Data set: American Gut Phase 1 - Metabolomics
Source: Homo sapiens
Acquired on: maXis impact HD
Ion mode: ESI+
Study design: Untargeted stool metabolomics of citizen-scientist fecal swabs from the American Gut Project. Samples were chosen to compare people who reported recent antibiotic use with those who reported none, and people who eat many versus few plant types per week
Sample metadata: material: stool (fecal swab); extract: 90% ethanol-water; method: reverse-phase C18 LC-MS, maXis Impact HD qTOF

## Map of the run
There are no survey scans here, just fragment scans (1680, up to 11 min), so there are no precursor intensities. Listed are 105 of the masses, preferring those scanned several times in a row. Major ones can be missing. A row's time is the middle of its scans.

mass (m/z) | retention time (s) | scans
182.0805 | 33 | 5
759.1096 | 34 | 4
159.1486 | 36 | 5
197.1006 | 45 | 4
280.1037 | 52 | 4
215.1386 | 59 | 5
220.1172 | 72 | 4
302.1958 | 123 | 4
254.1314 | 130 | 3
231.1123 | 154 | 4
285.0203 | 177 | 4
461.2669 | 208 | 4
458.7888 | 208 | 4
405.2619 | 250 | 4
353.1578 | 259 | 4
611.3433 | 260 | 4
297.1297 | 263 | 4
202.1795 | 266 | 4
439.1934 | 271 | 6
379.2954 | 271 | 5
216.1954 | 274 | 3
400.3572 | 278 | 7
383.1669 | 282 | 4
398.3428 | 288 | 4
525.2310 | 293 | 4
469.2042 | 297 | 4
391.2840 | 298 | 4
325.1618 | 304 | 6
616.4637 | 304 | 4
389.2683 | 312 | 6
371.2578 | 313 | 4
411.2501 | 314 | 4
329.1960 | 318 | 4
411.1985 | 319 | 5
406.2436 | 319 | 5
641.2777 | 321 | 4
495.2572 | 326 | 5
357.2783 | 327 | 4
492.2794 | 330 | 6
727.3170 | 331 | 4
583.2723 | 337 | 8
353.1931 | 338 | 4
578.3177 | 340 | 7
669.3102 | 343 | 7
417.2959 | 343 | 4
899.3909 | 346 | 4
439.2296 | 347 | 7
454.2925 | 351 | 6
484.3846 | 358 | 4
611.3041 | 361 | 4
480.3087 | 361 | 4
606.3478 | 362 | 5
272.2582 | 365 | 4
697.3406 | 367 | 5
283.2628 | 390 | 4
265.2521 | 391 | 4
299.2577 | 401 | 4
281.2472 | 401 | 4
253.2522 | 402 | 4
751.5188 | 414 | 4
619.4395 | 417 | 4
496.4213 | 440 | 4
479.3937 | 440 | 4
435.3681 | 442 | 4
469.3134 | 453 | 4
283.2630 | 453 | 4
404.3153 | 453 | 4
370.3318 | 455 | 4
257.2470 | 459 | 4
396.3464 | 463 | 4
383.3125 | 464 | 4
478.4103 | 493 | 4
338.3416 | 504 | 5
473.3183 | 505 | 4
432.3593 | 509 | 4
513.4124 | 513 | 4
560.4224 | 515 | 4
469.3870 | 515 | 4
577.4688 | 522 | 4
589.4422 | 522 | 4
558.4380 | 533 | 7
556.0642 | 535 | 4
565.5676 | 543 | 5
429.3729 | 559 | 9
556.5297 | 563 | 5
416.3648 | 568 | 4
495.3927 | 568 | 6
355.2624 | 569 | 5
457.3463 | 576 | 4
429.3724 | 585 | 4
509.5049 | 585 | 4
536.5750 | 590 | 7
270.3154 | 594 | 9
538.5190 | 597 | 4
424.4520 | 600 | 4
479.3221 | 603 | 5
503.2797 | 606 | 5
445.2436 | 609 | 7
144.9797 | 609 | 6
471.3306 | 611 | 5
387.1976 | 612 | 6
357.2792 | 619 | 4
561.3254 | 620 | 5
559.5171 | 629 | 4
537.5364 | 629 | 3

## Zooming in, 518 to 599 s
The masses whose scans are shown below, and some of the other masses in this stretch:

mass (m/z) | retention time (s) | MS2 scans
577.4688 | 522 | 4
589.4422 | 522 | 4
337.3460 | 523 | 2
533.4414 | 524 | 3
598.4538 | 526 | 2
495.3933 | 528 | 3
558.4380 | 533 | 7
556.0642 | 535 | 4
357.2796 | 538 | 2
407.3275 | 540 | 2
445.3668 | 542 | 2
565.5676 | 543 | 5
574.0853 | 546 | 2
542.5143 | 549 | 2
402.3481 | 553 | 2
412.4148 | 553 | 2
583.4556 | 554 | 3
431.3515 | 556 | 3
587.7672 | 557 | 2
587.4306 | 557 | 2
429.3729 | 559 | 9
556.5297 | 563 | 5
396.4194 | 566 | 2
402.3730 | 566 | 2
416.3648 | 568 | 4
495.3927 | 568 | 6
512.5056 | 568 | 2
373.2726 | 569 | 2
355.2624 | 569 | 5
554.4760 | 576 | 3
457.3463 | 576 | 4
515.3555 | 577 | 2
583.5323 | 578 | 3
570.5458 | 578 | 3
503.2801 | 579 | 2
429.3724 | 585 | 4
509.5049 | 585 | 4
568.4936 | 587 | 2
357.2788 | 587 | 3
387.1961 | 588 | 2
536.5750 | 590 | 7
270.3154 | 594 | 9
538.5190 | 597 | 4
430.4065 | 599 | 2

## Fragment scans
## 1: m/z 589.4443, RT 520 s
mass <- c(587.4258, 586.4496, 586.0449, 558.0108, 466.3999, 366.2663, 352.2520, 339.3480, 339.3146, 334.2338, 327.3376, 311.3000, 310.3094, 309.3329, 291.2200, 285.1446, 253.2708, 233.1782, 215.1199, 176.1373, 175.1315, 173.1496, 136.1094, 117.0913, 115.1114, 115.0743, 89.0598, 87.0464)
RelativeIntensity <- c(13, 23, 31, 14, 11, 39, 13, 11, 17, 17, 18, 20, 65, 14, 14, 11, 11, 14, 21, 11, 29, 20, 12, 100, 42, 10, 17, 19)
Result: Ion formula probably C36H61O6+. This scan alone may not settle the call. Much of the strong signal is not assigned to this ion.

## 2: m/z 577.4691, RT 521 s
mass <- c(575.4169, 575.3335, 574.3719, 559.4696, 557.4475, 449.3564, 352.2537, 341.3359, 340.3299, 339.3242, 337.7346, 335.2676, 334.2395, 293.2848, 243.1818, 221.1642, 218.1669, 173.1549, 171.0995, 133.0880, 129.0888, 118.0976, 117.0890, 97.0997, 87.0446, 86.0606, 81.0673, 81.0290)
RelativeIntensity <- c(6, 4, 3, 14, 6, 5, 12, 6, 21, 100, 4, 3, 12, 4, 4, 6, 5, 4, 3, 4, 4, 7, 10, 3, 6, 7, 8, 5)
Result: Ion formula probably C32H65O8+. This scan alone may not settle the call. (p = 0.79).
Peaks: 87.0446 C4H7O2+ | 293.2848 C20H37O+ | 339.3242 C22H43O2+

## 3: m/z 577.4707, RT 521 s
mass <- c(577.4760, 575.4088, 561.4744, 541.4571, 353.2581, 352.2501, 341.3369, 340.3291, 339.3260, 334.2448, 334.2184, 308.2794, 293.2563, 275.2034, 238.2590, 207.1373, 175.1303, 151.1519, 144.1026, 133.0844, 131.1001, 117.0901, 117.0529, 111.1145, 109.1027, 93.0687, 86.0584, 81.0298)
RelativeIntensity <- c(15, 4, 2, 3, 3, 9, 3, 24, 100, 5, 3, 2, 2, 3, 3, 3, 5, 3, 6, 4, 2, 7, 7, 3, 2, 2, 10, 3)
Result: Ion formula probably C32H65O8+. This scan alone may not settle the call. (p = 0.79).
Peaks: 117.0901 C6H13O2+ | 339.3260 C22H43O2+

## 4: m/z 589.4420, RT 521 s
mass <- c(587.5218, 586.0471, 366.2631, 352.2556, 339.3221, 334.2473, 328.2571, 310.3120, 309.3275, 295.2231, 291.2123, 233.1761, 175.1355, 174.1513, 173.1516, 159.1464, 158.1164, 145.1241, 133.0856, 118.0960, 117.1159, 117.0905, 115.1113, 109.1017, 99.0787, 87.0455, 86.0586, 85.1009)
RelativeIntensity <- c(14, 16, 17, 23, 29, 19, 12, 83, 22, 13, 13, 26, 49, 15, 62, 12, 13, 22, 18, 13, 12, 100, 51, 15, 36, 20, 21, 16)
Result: Ion formula probably C36H61O6+. This scan alone may not settle the call. Much of the strong signal is not assigned to this ion.

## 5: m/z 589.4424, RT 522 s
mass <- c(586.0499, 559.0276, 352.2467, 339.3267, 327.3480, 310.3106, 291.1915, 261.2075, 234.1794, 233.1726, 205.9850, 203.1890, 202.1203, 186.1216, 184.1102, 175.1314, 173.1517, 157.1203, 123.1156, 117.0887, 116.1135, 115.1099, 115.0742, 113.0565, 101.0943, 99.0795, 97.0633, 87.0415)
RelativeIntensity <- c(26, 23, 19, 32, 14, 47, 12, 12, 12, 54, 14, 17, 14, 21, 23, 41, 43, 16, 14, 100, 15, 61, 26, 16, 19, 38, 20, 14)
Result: Ion formula probably C36H61O6+. This scan alone may not settle the call. Much of the strong signal is not assigned to this ion.

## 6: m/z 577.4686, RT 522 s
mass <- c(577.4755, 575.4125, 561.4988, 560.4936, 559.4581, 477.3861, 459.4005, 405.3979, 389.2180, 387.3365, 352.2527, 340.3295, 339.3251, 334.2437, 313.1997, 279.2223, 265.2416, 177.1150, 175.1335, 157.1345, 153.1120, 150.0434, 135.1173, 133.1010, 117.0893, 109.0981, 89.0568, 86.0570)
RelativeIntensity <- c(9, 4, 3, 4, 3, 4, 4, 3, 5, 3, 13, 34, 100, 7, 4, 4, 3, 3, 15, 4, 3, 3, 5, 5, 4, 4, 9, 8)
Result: Ion formula probably C32H65O8+. This scan alone may not settle the call. (p = 0.79).
Peaks: 133.1010 C10H13+ | 135.1173 C10H15+ | 175.1335 C9H19O3+ | 313.1997 C17H29O5+ | 339.3251 C22H43O2+

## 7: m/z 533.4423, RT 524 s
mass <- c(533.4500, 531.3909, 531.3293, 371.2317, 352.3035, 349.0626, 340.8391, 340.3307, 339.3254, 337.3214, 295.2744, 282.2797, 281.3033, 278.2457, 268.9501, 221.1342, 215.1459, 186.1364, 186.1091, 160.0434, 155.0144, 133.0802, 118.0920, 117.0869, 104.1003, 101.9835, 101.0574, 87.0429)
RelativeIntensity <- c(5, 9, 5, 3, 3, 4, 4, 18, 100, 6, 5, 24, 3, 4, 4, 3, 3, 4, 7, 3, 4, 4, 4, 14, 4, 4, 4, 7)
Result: Ion C30H61O7+, likely [M+H]+ of C30H60O7; structure open. This scan alone may not settle the call. (p = 0.92).
Chance of each structure for C30H60O7 [M+H]+: CCCCCCCCCCCCCCCCCCCC(=O)OCCOCCOCCOCCOCCO (in silico), p=0.13 | none of these, p=0.87
Peaks: 87.0429 C4H7O2+ | 339.3254 C22H43O2+

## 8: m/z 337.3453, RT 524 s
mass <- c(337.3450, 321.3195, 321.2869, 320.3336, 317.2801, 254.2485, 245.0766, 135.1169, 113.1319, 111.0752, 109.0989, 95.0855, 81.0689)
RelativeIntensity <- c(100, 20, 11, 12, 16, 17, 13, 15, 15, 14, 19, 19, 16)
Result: Ion formula probably C23H45O+. This scan alone may not settle the call.

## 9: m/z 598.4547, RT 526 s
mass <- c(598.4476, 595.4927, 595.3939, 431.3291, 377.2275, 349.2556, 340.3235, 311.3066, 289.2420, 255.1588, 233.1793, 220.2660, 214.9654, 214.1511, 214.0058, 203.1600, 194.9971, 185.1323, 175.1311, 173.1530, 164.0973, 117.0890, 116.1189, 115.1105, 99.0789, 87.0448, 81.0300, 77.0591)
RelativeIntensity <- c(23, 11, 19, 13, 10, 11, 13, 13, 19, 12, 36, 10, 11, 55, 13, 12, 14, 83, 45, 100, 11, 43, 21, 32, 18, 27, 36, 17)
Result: Ion formula probably C30H64NO10+. This scan alone may not settle the call.

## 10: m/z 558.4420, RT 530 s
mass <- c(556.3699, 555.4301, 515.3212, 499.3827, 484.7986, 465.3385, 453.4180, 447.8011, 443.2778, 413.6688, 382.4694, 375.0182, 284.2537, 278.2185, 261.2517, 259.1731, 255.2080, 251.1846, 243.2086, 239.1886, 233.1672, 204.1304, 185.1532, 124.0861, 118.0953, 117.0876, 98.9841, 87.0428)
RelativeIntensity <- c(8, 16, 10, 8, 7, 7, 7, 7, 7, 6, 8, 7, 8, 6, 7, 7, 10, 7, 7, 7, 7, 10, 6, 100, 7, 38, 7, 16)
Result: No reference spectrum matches. No confident formula. Low-mass fragments fit 124.0861 C6H10N3+.

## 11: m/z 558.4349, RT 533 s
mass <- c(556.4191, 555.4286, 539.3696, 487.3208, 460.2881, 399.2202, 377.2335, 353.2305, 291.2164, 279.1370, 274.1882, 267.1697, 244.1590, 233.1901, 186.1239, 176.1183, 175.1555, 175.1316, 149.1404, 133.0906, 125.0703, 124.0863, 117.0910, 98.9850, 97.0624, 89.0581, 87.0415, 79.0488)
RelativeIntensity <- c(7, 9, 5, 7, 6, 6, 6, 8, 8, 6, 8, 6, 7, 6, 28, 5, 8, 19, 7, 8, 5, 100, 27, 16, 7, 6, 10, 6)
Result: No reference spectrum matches. No confident formula. Low-mass fragments fit 124.0863 C6H10N3+, 117.0910 C6H13O2+.

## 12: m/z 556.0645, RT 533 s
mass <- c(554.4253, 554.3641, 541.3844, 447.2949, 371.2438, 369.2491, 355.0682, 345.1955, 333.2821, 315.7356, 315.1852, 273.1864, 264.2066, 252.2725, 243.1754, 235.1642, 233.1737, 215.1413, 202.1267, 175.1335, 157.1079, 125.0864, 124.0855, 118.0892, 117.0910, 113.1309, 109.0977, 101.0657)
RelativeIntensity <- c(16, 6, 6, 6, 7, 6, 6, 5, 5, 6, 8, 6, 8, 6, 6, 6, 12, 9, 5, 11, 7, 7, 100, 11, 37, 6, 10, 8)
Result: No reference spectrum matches. No confident formula. Low-mass fragments fit 157.1079 C6H13N4O+, 117.0910 C6H13O2+.

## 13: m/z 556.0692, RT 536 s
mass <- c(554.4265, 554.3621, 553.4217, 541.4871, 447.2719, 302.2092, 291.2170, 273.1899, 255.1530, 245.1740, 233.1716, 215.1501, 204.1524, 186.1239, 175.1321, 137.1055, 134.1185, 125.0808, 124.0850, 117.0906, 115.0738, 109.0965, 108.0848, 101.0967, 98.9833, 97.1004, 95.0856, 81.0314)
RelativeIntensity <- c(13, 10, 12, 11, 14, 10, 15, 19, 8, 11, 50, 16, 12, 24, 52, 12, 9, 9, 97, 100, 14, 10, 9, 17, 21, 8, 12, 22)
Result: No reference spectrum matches. No confident formula. Low-mass fragments fit 101.0967 C6H13O+, 97.1004 C7H13+, 95.0856 C7H11+.

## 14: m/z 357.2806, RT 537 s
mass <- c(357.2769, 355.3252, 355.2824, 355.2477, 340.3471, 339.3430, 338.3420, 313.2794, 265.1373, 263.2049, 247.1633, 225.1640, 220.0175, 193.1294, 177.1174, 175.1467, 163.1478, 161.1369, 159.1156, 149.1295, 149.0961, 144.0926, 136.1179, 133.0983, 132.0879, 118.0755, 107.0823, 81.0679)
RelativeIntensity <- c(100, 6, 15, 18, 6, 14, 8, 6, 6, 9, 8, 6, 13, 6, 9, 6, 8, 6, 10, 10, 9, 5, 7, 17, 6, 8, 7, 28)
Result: Ion formula C24H37O2+; adduct and structure open. This scan alone may not settle the call.

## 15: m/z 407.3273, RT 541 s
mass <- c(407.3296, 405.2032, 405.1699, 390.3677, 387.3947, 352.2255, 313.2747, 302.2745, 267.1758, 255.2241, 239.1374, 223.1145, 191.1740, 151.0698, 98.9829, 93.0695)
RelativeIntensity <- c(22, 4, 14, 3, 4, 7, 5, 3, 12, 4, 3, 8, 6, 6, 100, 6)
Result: Ion formula probably C22H48O4P+. This scan alone may not settle the call.

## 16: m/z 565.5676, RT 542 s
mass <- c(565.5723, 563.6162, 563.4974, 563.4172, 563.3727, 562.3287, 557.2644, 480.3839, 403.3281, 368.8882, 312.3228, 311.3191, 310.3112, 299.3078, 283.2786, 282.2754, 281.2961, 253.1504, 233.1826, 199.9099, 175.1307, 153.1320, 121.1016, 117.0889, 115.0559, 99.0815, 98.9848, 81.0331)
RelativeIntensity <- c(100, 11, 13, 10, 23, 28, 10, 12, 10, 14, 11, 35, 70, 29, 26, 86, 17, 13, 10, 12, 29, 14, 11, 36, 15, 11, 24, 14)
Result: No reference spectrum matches. No confident formula. Low-mass fragments fit 121.1016 C9H13+.

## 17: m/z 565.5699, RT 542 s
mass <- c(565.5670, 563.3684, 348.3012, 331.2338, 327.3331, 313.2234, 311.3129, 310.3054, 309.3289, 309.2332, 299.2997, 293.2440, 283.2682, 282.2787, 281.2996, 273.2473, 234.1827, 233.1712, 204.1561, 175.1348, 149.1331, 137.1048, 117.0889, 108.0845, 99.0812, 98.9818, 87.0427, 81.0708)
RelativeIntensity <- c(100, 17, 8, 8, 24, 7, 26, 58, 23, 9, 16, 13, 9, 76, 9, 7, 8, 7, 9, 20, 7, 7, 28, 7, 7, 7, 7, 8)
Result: Ion formula probably C36H73N2O2+. This scan alone may not settle the call.

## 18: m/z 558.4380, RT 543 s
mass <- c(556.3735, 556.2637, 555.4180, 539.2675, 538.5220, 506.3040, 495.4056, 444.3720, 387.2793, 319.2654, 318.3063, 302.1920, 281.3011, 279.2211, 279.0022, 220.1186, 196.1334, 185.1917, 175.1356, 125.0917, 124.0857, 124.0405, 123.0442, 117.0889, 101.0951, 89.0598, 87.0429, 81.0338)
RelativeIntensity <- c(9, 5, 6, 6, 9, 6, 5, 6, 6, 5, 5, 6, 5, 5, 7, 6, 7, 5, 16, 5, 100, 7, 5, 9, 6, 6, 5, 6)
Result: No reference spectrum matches. No confident formula. Low-mass fragments fit 123.0442 C7H7O2+, 89.0598 C4H9O2+, 81.0338 C5H5O+.

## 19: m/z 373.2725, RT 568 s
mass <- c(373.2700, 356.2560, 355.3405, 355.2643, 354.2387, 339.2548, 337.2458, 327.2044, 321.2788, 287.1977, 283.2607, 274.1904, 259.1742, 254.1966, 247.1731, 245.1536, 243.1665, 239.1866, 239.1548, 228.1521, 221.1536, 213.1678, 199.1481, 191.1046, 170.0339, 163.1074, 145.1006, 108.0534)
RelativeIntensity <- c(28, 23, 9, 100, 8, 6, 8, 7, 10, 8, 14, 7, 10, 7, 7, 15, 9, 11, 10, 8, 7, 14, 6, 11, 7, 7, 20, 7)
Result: Ion formula C24H37O3+; adduct and structure open. (p = 0.98). Likely class: Steroids and steroid derivatives.
Peaks: 145.1006 C11H13+ | 199.1481 C15H19+ | 221.1536 C14H21O2+ | 245.1536 C16H21O2+ | 355.2643 C24H35O2+ | 373.2700 C24H37O3+ precursor

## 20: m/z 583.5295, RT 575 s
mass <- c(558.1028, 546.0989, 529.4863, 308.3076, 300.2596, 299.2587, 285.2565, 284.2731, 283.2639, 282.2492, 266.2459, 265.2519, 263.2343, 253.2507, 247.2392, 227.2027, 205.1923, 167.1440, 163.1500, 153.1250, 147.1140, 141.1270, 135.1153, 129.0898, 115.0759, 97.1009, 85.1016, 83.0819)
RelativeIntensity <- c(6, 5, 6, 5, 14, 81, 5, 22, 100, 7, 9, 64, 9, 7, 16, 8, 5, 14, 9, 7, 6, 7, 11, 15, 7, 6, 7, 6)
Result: Ion C36H71O5+, likely [M+H]+ of C36H70O5; structure open. (p = 0.93).
Chance of each structure for C36H70O5 [M+H]+: 12-(12-hydroxyoctadecanoyloxy)octadecanoic acid, CCCCCCC(O)CCCCCCCCCCC(=O)OC(CCCCCC)CCCCCCCCCCC(=O)O, p=0.07 | 12-(7-hydroxyoctadecanoyloxy)octadecanoic acid, CCCCCCCCCCCC(O)CCCCCC(=O)OC(CCCCCC)CCCCCCCCCCC(=O)O, p=0.05 | 18-(18-hydroxyoctadecanoyloxy)octadecanoic acid, O=C(O)CCCCCCCCCCCCCCCCCOC(=O)CCCCCCCCCCCCCCCCCO, p=0.03 | none of these, p=0.85
Peaks: 85.1016 C6H13+ | 97.1009 C7H13+ | 115.0759 C6H11O2+ | 129.0898 C7H13O2+ | 141.1270 C9H17O+ | 253.2507 C17H33O+ | 265.2519 C18H33O+ | 283.2639 C18H35O2+ | 285.2565 C21H33+ | 299.2587 C18H35O3+

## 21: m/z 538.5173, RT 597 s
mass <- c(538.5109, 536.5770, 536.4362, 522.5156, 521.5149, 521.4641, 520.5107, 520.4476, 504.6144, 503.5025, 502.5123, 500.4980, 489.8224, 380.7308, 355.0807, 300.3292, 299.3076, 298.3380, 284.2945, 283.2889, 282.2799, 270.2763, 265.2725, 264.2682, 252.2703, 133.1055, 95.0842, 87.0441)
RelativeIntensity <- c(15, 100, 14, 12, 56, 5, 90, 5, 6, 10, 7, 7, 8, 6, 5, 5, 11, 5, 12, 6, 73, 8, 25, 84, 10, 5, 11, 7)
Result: Cer 18:1;O2/16:0, C34H67NO3, [M+H]+; ceramide by its class-specific fragments.
Peaks: 87.0441 C4H7O2+ | 264.2682 C18H34N+ | 282.2799 C18H36NO+ | 284.2945 C18H38NO+ | 520.5107 C34H66NO2+

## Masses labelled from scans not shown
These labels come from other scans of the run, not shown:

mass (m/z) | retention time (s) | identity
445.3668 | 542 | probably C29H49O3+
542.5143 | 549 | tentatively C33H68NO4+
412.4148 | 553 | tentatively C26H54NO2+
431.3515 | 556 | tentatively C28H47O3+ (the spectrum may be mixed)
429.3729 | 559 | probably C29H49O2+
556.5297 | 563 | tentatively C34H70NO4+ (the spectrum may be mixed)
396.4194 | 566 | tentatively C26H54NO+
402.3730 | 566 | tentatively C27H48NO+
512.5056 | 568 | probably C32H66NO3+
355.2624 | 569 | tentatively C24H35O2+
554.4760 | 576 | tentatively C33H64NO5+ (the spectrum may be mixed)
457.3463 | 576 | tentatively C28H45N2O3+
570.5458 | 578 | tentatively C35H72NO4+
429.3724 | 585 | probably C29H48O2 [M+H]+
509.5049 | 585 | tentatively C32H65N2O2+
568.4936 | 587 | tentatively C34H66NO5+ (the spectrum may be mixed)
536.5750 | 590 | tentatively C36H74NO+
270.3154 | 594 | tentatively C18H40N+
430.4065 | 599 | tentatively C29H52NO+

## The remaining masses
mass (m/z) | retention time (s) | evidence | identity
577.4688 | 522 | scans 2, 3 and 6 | tentatively C32H65O8+
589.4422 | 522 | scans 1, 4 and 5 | tentatively C36H61O6+ (the spectrum may be mixed)
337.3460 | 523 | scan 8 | tentatively C23H45O+
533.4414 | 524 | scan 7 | probably C30H60O7 [M+H]+
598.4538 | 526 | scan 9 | tentatively C30H64NO10+
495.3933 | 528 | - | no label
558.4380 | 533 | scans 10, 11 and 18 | no label
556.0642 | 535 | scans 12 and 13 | no label
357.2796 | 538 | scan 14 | probably C24H37O2+
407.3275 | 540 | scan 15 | tentatively C22H48O4P+
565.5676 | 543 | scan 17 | tentatively C36H73N2O2+
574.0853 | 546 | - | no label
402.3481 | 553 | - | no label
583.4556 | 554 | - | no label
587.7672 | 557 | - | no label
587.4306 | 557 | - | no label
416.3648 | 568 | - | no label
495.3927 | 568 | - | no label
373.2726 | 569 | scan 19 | C24H37O3+
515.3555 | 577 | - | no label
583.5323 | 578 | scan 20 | probably C36H70O5 [M+H]+
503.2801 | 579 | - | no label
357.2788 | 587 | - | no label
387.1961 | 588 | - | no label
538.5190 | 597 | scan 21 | Cer 18:1;O2/16:0, C34H67NO3 [M+H]+